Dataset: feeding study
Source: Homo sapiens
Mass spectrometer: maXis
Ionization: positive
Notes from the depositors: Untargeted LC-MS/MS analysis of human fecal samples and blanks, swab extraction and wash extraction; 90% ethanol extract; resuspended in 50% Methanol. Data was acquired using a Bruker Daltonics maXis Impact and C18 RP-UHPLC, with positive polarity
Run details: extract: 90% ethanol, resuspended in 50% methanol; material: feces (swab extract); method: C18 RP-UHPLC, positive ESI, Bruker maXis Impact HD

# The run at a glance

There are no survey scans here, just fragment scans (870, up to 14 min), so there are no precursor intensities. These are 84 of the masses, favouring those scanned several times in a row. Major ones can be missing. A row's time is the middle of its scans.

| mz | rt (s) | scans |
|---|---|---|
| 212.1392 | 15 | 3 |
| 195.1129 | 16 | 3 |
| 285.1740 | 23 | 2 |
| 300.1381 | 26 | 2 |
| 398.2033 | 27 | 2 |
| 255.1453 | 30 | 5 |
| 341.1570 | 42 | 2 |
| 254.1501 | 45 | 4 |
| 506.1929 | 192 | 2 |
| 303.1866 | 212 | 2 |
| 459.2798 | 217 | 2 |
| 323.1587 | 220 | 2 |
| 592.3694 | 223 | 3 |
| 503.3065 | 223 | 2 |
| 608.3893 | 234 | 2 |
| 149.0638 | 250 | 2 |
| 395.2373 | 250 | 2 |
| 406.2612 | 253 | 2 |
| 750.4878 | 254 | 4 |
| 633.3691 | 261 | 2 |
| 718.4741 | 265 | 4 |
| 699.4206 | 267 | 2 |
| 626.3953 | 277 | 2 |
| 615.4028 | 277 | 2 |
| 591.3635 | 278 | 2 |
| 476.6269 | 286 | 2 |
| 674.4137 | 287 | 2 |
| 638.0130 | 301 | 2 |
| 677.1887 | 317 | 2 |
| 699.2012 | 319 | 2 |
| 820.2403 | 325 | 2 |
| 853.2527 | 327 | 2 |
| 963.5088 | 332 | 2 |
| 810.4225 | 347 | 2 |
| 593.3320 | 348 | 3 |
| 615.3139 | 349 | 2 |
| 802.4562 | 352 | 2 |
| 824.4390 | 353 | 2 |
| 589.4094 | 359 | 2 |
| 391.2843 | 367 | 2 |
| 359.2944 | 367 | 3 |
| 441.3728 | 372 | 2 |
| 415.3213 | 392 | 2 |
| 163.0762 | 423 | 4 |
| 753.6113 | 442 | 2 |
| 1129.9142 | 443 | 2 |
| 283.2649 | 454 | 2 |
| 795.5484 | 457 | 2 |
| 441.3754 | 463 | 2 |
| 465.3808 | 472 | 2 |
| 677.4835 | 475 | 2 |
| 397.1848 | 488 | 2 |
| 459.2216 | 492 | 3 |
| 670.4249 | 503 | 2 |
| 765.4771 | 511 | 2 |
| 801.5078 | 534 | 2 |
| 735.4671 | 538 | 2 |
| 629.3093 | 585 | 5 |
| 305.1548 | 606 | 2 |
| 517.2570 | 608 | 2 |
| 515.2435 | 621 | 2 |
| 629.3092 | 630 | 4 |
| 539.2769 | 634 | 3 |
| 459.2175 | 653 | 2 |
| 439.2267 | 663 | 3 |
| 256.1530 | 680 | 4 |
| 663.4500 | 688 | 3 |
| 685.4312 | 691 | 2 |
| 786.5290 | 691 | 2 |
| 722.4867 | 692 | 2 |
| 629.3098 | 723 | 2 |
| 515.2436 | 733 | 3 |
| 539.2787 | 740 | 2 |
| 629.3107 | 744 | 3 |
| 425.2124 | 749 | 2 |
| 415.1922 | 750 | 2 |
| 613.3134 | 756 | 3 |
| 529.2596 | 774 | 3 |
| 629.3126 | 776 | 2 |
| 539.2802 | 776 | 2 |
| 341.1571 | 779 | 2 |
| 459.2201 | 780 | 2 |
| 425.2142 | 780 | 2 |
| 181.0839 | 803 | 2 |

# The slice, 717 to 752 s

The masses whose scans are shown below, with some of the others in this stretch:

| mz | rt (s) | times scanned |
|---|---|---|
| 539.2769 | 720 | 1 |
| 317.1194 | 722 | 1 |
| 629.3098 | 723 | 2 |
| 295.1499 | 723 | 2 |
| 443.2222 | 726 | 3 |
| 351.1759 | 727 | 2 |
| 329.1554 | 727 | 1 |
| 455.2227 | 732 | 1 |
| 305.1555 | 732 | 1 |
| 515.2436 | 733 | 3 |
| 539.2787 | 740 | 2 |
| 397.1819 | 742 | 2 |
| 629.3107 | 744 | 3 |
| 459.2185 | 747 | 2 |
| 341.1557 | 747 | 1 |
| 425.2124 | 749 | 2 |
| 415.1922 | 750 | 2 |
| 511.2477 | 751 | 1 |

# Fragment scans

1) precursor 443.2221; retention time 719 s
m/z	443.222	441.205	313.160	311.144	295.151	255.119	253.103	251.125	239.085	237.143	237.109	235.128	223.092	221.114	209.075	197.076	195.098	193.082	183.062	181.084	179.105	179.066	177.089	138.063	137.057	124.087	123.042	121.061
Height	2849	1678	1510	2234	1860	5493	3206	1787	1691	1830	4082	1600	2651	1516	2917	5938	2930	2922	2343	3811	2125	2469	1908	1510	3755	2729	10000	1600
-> Tentative composition C20H36NaO9+. This scan alone may not settle the call.
Peaks: 121.061 C6H10NaO+; 123.042 C5H8NaO2+; 137.057 C6H10NaO2+; 177.089 C9H14NaO2+; 181.084 C8H14NaO3+; 183.062 C7H12NaO4+; 193.082 C9H14NaO3+; 195.098 C9H16NaO3+; 221.114 C11H18NaO3+; 237.109 C11H18NaO4+; 251.125 C12H20NaO4+ (C8H16O5 lost); 253.103 C11H18NaO5+ (C9H18O4 lost); 255.119 C11H20NaO5+ (C9H16O4 lost); 295.151 C14H24NaO5+ (C6H12O4 lost); 311.144 C14H24NaO6+ (C6H12O3 lost); 313.160 C14H26NaO6+ (C6H10O3 lost); 443.222 C20H36NaO9+ (precursor)

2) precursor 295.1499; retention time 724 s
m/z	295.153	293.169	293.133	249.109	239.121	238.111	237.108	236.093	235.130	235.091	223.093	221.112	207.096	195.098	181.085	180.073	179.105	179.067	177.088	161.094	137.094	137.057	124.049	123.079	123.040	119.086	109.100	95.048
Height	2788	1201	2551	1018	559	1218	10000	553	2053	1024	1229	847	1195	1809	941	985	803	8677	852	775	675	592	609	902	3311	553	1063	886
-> Tentative composition C14H24NaO5+.
Peaks: 95.048 C4H8NaO+; 109.100 C8H13+ (C6H11NaO5 lost); 119.086 C9H11+; 137.057 C6H10NaO2+ (C8H14O3 lost); 137.094 C7H14NaO+ (C7H10O4 lost); 161.094 C9H14NaO+ (C5H10O4 lost); 177.088 C9H14NaO2+ (C5H10O3 lost); 179.067 C8H12NaO3+ (C6H12O2 lost); 179.105 C9H16NaO2+ (C5H8O3 lost); 181.085 C8H14NaO3+ (C6H10O2 lost); 223.093 C10H16NaO4+ (C4H8O lost); 235.130 C12H20NaO3+ (C2H4O2 lost); 237.108 C11H18NaO4+ (C3H6O lost); 249.109 C12H18NaO4+ (C2H6O lost); 295.153 C14H24NaO5+ (precursor)
Possible structures for C14H24O5 [M+Na]+ (probability): 0.16 1,2-bis[(4S)-2,2-dimethyl-1,3-dioxolan-4-yl]but-3-en-2-ol, C=CC(O)(CC1COC(C)(C)O1)C1COC(C)(C)O1; 0.84 not listed

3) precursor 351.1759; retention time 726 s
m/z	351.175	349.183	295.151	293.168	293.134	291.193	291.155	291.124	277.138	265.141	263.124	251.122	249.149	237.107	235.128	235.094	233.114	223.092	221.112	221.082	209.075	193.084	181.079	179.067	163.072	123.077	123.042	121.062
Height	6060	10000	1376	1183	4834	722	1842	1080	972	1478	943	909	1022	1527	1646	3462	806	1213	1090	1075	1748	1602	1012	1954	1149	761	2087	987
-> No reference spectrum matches. Formula: undetermined. Neutral losses: C2H4O2 to 291.155.

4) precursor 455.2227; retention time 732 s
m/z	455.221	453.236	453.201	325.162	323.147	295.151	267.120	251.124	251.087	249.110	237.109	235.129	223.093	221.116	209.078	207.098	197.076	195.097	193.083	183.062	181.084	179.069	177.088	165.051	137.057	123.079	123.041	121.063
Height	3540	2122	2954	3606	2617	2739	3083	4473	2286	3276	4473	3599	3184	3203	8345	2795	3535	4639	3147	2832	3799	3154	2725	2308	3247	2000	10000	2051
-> Ion C21H36NaO9+, likely [M+Na]+ of C21H36O9; structure open. This scan alone may not settle the call.
Peaks: 121.063 C6H10NaO+; 123.041 C5H8NaO2+; 137.057 C6H10NaO2+; 165.051 C7H10NaO3+; 177.088 C9H14NaO2+; 179.069 C8H12NaO3+; 181.084 C8H14NaO3+; 183.062 C7H12NaO4+; 193.083 C9H14NaO3+; 207.098 C10H16NaO3+; 209.078 C9H14NaO4+; 223.093 C10H16NaO4+; 235.129 C12H20NaO3+; 237.109 C11H18NaO4+; 249.110 C12H18NaO4+; 251.087 C11H16NaO5+; 251.124 C12H20NaO4+; 267.120 C12H20NaO5+ (C9H16O4 lost); 295.151 C14H24NaO5+ (C7H12O4 lost); 323.147 C15H24NaO6+ (C6H12O3 lost); 455.221 C21H36NaO9+ (precursor)

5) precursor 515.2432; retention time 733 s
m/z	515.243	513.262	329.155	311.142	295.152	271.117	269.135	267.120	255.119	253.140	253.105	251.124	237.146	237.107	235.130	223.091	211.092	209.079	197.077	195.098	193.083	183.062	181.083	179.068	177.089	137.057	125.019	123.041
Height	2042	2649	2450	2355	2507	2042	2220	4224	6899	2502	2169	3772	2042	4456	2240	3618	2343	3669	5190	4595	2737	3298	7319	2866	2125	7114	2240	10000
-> Tentative composition C21H35N6O9+. The call may need more than this one scan.
Peaks: 179.068 C6H7N6O+; 197.077 C5H13N2O6+; 311.142 C18H19N2O3+; 515.243 C21H35N6O9+ (precursor)

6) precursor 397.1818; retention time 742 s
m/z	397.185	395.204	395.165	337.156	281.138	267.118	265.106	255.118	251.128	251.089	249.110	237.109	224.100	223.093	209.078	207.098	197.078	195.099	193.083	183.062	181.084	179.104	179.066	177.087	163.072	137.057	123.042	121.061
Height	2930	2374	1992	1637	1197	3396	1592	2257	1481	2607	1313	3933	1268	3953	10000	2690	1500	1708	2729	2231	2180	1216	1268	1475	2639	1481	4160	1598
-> Ion C18H30NaO8+, likely [M+Na]+ of C18H30O8; structure open. This scan alone may not settle the call.
Peaks: 123.042 C5H8NaO2+; 137.057 C6H10NaO2+; 163.072 C8H12NaO2+; 177.087 C9H14NaO2+; 179.104 C9H16NaO2+; 181.084 C8H14NaO3+; 183.062 C7H12NaO4+; 193.083 C9H14NaO3+; 195.099 C9H16NaO3+; 197.078 C8H14NaO4+; 207.098 C10H16NaO3+ (C8H14O5 lost); 209.078 C9H14NaO4+ (C9H16O4 lost); 223.093 C10H16NaO4+ (C8H14O4 lost); 237.109 C11H18NaO4+ (C7H12O4 lost); 249.110 C12H18NaO4+ (C6H12O4 lost); 251.089 C11H16NaO5+ (C7H14O3 lost); 265.106 C12H18NaO5+ (C6H12O3 lost); 397.185 C18H30NaO8+ (precursor)

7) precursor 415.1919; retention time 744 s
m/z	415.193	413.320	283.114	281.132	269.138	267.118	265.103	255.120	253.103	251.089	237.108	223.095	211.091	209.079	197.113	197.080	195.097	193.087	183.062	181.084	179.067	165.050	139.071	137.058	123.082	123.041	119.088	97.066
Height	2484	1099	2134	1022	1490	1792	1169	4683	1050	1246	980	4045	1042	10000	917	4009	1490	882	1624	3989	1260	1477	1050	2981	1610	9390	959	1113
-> Tentative composition C18H32NaO9+. Another ion of the same compound would help confirm this.
Peaks: 97.066 C6H9O+; 123.041 C5H8NaO2+; 137.058 C6H10NaO2+; 179.067 C8H12NaO3+; 181.084 C8H14NaO3+; 183.062 C7H12NaO4+; 193.087 C11H13O3+; 209.079 C9H14NaO4+; 237.108 C11H18NaO4+ (C7H14O5 lost); 251.089 C11H16NaO5+ (C7H16O4 lost); 255.120 C11H20NaO5+ (C7H12O4 lost); 265.103 C12H18NaO5+ (C6H14O4 lost); 283.114 C12H20NaO6+ (C6H12O3 lost); 415.193 C18H32NaO9+ (precursor)

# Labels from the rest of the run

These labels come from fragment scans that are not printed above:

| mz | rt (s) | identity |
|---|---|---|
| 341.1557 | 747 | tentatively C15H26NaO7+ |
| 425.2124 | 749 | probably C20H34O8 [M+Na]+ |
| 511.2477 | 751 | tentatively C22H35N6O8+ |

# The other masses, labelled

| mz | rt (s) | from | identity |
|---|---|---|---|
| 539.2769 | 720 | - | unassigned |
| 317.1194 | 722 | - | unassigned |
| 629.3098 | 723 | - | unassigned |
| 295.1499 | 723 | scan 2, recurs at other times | tentatively C14H24NaO5+ (perhaps background, or a peak's tail) |
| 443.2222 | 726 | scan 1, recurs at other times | tentatively C20H36NaO9+ (perhaps background, or a peak's tail) |
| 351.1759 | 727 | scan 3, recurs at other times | unassigned (perhaps background, or a peak's tail) |
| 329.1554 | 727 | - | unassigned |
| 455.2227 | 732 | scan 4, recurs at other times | probably C21H36O9 [M+Na]+ (perhaps background, or a peak's tail) |
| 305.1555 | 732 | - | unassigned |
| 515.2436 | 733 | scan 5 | tentatively C21H35N6O9+ |
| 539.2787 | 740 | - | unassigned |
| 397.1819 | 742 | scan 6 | probably C18H30O8 [M+Na]+ |
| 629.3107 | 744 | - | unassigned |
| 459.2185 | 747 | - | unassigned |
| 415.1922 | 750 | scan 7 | tentatively C18H32NaO9+ |